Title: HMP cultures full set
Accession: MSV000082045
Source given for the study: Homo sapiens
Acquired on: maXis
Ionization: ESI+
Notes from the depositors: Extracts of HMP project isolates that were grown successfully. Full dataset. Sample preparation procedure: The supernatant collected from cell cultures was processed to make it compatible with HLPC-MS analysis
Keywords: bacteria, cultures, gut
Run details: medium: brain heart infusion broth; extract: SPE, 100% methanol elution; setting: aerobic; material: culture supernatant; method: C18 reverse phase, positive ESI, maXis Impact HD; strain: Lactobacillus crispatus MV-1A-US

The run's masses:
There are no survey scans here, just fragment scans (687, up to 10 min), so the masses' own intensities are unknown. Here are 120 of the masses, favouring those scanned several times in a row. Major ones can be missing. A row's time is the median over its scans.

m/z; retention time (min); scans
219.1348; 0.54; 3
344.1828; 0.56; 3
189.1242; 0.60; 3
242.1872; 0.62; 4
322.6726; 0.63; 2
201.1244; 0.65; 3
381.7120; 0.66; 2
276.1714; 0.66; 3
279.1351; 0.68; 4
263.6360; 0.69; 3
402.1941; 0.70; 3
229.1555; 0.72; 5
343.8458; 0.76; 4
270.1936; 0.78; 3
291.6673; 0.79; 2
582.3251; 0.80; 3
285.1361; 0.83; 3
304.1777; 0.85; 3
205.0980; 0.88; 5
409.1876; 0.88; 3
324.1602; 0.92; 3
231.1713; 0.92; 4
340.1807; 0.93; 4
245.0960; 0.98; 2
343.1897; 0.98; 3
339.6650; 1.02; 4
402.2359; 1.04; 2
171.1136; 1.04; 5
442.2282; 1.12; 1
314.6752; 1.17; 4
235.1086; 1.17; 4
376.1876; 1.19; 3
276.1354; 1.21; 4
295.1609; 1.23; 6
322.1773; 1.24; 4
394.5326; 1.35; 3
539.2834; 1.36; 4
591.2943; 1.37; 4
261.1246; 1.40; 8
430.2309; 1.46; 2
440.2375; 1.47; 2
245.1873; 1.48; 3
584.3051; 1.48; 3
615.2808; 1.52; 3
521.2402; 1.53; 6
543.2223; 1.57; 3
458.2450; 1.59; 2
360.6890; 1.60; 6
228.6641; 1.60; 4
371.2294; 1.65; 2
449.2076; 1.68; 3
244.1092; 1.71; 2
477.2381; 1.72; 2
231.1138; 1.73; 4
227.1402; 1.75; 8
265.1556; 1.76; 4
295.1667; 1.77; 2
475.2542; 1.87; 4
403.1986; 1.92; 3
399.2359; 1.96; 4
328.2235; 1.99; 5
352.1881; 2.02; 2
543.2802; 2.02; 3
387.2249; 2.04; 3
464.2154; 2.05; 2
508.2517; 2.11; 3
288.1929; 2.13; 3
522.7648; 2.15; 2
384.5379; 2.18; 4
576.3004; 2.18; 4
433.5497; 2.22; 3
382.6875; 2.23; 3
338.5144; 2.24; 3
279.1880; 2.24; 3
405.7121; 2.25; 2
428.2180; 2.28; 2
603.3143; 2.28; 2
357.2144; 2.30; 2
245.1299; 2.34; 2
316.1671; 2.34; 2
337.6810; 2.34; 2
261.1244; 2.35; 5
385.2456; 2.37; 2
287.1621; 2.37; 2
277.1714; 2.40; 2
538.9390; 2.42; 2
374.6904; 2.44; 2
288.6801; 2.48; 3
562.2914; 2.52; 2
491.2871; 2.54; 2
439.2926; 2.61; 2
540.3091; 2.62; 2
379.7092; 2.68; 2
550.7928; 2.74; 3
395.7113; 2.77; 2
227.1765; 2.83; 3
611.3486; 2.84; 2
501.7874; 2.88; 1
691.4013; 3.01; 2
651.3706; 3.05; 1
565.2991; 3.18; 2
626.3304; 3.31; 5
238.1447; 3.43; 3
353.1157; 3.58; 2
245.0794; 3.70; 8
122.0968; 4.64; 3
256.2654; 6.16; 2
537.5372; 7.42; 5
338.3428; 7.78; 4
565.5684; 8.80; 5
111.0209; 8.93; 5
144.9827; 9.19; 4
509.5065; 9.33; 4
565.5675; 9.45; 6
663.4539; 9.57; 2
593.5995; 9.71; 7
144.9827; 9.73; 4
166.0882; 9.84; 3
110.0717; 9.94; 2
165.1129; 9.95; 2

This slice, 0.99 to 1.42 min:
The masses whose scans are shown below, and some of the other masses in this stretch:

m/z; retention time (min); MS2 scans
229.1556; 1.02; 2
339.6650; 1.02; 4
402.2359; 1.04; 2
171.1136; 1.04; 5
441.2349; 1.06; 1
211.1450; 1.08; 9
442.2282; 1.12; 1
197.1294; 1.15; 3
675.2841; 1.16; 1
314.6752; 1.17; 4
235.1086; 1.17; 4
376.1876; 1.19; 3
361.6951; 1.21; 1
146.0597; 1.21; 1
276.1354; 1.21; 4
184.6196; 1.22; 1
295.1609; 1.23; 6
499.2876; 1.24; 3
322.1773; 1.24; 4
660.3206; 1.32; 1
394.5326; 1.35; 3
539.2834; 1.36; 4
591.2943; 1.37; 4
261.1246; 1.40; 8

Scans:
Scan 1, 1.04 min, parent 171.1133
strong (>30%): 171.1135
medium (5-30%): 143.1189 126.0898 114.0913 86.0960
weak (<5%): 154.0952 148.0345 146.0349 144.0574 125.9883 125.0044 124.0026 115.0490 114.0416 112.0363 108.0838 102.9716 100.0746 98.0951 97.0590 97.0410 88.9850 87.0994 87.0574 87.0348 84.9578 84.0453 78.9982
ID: C8H15N2O2+; most likely C8H14N2O2 as [M+H]+. No structure assigned. A better scan would help confirm this. Estimated probability 0.91.
Fragment ions:
  84.0453 C4H6NO+ loss of C4H9NO
  86.0960 C5H12N+ loss of C3H3NO2
  97.0410 C4H5N2O+ loss of C4H10O
  114.0913 C6H12NO+ loss of C2H3NO
  143.1189 C7H15N2O+ loss of CO
  171.1135 C8H15N2O2+ precursor
Candidates for C8H14N2O2 [M+H]+, with the chance of each:
  0.32 3-(2-methylpropyl)piperazine-2,5-dione, CC(C)CC1NC(=O)CNC1=O
  0.14 CCC(C)C1NC(=O)CNC1=O
  0.54 something else

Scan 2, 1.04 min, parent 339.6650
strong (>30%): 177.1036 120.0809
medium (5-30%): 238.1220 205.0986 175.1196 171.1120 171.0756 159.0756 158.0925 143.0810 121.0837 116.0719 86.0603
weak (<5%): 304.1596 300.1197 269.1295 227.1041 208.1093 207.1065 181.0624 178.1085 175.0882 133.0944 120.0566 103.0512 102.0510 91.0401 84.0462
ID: Fragments with one fitting formula: 116.0719 C5H10NO2+, 86.0603 C4H8NO+. No formula scored well. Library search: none.

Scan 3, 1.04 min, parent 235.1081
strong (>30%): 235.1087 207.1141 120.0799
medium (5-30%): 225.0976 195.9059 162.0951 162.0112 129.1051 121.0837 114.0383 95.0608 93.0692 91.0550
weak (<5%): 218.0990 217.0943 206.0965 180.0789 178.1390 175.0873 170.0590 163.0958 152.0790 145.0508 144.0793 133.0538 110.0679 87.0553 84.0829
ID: C12H15N2O3+; most likely C12H14N2O3 as [M+H]+. No structure assigned. Estimated probability 0.89. Class: Carboxylic acids and derivatives.
Fragment ions:
  87.0553 C3H7N2O+
  91.0550 C7H7+
  93.0692 C7H9+
  95.0608 C5H7N2+
  175.0873 C10H11N2O+ loss of C2H4O2
  207.1141 C11H15N2O2+ loss of CO
  235.1087 C12H15N2O3+ precursor
Candidates, with the chance of each:
  0.09 CYCLO(-PHE-SER), O=C1NC(Cc2ccccc2)C(=O)NC1CO as [M+H]+
  0.04 Ser-phe, NC(CO)C(=O)NC(Cc1ccccc1)C(=O)O as [M+H-H2O]+
  0.87 something else

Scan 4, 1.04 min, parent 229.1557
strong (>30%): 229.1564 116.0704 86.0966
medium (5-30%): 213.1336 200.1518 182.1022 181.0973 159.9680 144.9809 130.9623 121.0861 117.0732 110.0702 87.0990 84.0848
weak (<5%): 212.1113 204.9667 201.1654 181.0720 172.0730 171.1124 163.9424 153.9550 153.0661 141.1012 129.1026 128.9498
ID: C11H21N2O3+; most likely C11H20N2O3 as [M+H]+. No structure assigned. A better scan would help confirm this. Estimated probability 0.88.
Fragment ions:
  86.0966 C5H12N+
  116.0704 C5H10NO2+
  121.0861 C5H13O3+
  171.1124 C8H15N2O2+ loss of C3H6O
  181.0973 C9H13N2O2+
  229.1564 C11H21N2O3+ precursor
Candidates for C11H20N2O3 [M+H]+, with the chance of each:
  0.11 H-Ile-Pro-OH, CCC(C)C(N)C(=O)N1CCCC1C(=O)O
  0.06 Leucylproline, CC(C)CC(N)C(=O)N1CCCC1C(=O)O
  0.83 something else

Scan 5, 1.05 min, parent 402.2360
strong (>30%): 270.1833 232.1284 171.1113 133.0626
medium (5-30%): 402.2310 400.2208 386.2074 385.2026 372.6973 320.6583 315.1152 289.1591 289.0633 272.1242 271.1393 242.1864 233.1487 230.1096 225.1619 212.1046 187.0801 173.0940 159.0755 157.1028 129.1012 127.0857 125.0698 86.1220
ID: C17H32N5O6+; most likely C17H31N5O6 as [M+H]+. No structure assigned. A better scan would help confirm this. Estimated probability 0.91.
Fragment ions:
  133.0626 C7H7N3+•
  225.1619 C12H21N2O2+
  232.1284 C9H18N3O4+
  242.1864 C12H24N3O2+
  271.1393 C11H19N4O4+
  272.1242 C11H18N3O5+
  402.2310 C17H32N5O6+ precursor
Candidates for C17H31N5O6 [M+H]+, with the chance of each:
  0.06 CCC(C)C(N)C(=O)NCC(=O)NC(C(=O)NC(CC(N)=O)C(=O)O)C(C)C (in silico)
  0.06 CC(C)CC(N)C(=O)NCC(=O)NC(C(=O)NC(CC(N)=O)C(=O)O)C(C)C (in silico)
  0.88 something else

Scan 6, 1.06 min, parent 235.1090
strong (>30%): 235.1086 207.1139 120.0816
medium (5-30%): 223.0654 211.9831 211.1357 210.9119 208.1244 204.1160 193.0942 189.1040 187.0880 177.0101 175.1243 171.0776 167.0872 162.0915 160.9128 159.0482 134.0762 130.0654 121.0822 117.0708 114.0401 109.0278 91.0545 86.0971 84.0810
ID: Best ion formula, uncertain: C12H15N2O3+. Estimated probability 0.57.
Fragment ions:
  84.0810 C5H10N+
  91.0545 C7H7+
  109.0278 C6H5O2+
  117.0708 C9H9+
  130.0654 C9H8N+
  162.0915 C10H12NO+ loss of C2H3NO2
  171.0776 C7H11N2O3+ loss of C5H4
  187.0880 C11H11N2O+ loss of CH4O2
  189.1040 C11H13N2O+ loss of CH2O2
  207.1139 C11H15N2O2+ loss of CO
  235.1086 C12H15N2O3+ precursor

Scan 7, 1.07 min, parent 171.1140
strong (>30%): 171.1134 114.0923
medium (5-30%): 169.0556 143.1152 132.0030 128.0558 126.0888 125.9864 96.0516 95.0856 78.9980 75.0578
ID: Ion formula C8H15N2O2+; adduct and structure open. A better scan would help confirm this.

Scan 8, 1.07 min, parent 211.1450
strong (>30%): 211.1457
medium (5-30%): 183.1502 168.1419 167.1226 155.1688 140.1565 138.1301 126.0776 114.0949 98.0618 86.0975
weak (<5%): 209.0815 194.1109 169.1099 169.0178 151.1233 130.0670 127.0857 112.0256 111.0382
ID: Likely Cyclo(proline-leucine), CC(C)CC1NC(=O)C2CCCN2C1=O or a close isomer (C11H18N2O2, [M+H]+).

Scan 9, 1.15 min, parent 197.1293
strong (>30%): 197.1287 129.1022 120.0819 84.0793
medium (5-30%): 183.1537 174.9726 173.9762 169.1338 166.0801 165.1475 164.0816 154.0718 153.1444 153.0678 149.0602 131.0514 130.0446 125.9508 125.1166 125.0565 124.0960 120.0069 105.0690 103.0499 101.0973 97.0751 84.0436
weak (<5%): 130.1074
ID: Best ion formula, uncertain: C10H17N2O2+. Estimated probability 0.57.
Fragment ions:
  84.0436 C4H6NO+
  97.0751 C5H9N2+
  101.0973 C6H13O+ loss of C4H4N2O
  103.0499 C3H7N2O2+ loss of C7H10
  105.0690 C8H9+ loss of C2H8N2O2
  129.1022 C6H13N2O+ loss of C4H4O
  169.1338 C9H17N2O+ loss of CO
  197.1287 C10H17N2O2+ precursor

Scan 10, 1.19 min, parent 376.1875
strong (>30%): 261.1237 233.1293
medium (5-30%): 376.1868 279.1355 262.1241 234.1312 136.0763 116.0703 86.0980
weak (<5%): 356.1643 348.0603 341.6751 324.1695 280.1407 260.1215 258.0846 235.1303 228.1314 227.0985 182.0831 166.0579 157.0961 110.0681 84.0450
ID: Likely Pro-Tyr-Pro, O=C(NC(Cc1ccc(O)cc1)C(=O)N1CCCC1C(=O)O)C1CCCN1 or a close isomer (C19H25N3O5, [M+H]+). Estimated probability 0.72.
Fragment ions:
  116.0703 C5H10NO2+
  136.0763 C8H10NO+
  233.1293 C13H17N2O2+
  261.1237 C14H17N2O3+
  279.1355 C14H19N2O4+ loss of C5H7NO
  376.1868 C19H26N3O5+ precursor

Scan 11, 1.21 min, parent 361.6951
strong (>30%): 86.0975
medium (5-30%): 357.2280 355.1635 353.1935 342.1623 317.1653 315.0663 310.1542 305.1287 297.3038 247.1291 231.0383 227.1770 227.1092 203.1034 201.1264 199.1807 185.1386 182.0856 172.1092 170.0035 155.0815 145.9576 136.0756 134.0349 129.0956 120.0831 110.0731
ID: Fragments with one fitting formula: 86.0975 C5H12N+. No formula scored well. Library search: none.

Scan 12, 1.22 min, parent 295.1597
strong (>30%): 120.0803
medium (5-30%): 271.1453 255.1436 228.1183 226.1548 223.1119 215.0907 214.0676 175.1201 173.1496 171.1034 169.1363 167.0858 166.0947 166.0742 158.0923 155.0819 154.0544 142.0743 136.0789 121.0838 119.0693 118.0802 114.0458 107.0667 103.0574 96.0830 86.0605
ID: Fragments with one fitting formula: 119.0693 C5H11O3+, 86.0605 C4H8NO+. No formula scored well. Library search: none.

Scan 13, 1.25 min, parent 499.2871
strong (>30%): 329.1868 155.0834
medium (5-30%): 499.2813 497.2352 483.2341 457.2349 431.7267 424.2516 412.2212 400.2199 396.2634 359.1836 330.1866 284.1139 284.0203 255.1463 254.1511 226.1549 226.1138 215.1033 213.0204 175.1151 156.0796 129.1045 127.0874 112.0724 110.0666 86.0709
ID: Best ion formula, uncertain: C22H39N6O7+. Estimated probability 0.58.
Fragment ions:
  86.0709 C3H8N3+
  127.0874 C6H11N2O+
  226.1138 C5H16N5O5+
  226.1549 C11H20N3O2+
  254.1511 C12H20N3O3+
  284.1139 C13H18NO6+
  329.1868 C19H25N2O3+
  396.2634 C19H34N5O4+
  400.2199 C17H30N5O6+ loss of C5H9NO
  412.2212 C18H30N5O6+ loss of C4H9NO
Candidates for C22H38N6O7 [M+H]+, with the chance of each:
  0.21 Hexapeptide-12, CC(N)C(=O)N1CCCC1C(=O)NCC(=O)NC(C(=O)NCC(=O)NC(C(=O)O)C(C)C)C(C)C
  0.10 CC(NC(=O)C(N)C(C)C)C(=O)N1CCCC1C(=O)NCC(=O)NC(C(=O)NCC(=O)O)C(C)C
  0.08 CCC(C)C(NC(=O)CN)C(=O)N1CCCC1C(=O)NCC(=O)NC(C(=O)NCC(=O)O)C(C)C
  0.61 something else

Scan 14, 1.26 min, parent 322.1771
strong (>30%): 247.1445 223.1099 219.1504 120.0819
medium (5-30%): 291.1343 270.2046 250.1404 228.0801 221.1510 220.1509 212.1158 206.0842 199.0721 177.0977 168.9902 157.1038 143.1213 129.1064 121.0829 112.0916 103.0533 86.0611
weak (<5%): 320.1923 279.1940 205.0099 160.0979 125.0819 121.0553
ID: Likely Val-Phe-Gly, CC(C)C(N)C(=O)NC(Cc1ccccc1)C(=O)NCC(=O)O or a close isomer (C16H23N3O4, [M+H]+). Estimated probability 0.75.
Fragment ions:
  86.0611 C4H8NO+
  103.0533 C8H7+
  160.0979 C7H14NO3+
  199.0721 C8H11N2O4+
  219.1504 C13H19N2O+
  223.1099 C11H15N2O3+ loss of C5H9NO
  247.1445 C14H19N2O2+ loss of C2H5NO2
  291.1343 C15H19N2O4+ loss of CH5N

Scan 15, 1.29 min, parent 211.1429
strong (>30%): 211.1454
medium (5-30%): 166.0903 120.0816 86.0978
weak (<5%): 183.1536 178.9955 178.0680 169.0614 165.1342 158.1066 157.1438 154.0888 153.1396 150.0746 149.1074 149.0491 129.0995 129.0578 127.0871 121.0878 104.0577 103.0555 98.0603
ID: Tentatively Cyclo(proline-leucine), CC(C)CC1NC(=O)C2CCCN2C1=O or a related isomer (C11H18N2O2, [M+H]+). A better scan would help confirm this. Estimated probability 0.56.
Fragment ions:
  86.0978 C5H12N+
  98.0603 C5H8NO+
  103.0555 C8H7+
  127.0871 C6H11N2O+ loss of C5H8O
  129.0578 C9H7N+•
  149.1074 C9H13N2+ loss of C2H6O2
  153.1396 C9H17N2+ loss of C2H2O2
  211.1454 C11H19N2O2+ precursor
Candidates for C11H18N2O2 [M+H]+, with the chance of each:
  0.35 Cyclo(proline-leucine), CC(C)CC1NC(=O)C2CCCN2C1=O
  0.03 CCCCC1NC(=O)C2CCCN2C1=O
  0.62 something else

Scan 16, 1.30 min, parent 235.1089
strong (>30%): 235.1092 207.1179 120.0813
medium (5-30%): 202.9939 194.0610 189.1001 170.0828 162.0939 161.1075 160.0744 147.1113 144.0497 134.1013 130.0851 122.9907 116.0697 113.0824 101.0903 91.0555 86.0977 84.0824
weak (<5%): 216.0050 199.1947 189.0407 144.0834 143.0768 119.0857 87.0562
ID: Tentatively CYCLO(-PHE-SER), O=C1NC(Cc2ccccc2)C(=O)NC1CO or a related isomer (C12H14N2O3, [M+H]+). Estimated probability 0.55. Class: Carboxylic acids and derivatives. A better scan would help confirm this.
Fragment ions:
  87.0562 C3H7N2O+
  91.0555 C7H7+
  116.0697 C5H10NO2+
  119.0857 C9H11+
  161.1075 C10H13N2+ loss of C2H2O3
  170.0828 C8H12NO3+ loss of C4H3N
  235.1092 C12H15N2O3+ precursor

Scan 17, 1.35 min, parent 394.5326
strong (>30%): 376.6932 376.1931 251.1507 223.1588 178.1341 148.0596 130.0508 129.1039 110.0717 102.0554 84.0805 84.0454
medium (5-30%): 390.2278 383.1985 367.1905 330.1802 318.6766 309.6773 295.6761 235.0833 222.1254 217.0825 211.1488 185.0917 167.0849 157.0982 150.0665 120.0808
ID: Fragments with one fitting formula: 130.0508 C5H8NO3+, 102.0554 C4H8NO2+, 84.0805 C5H10N+, 84.0454 C4H6NO+. No formula scored well. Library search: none.

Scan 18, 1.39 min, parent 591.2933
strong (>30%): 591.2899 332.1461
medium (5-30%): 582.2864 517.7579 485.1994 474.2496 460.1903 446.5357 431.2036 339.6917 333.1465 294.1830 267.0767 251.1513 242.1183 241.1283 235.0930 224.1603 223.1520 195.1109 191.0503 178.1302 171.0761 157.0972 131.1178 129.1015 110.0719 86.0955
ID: Fragments with one fitting formula: 86.0955 C5H12N+. No formula scored well. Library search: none.

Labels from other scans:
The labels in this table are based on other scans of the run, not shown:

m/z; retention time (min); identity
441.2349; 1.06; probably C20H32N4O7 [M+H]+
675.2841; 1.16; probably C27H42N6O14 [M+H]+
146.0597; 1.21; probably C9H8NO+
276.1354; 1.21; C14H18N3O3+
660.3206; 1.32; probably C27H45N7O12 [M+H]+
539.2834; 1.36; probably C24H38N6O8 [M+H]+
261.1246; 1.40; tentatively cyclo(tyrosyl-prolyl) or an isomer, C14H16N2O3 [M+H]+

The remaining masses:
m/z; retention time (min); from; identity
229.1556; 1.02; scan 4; probably C11H20N2O3 [M+H]+
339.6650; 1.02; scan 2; no label
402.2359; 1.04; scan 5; probably C17H31N5O6 [M+H]+
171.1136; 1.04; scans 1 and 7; probably C8H14N2O2 [M+H]+
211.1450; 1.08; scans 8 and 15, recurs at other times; likely Cyclo(proline-leucine) or an isomer, C11H18N2O2 [M+H]+ (perhaps background, or a peak's tail)
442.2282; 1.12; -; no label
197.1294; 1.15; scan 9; tentatively C10H17N2O2+
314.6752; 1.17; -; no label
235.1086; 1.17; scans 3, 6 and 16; tentatively CYCLO(-PHE-SER) or an isomer, C12H14N2O3 [M+H]+
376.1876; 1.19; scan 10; likely Pro-Tyr-Pro or an isomer, C19H25N3O5 [M+H]+
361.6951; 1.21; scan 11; no label
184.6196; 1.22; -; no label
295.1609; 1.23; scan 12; no label
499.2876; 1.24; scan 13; tentatively C22H39N6O7+
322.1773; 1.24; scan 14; likely Val-Phe-Gly or an isomer, C16H23N3O4 [M+H]+
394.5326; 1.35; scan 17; no label
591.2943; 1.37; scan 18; no label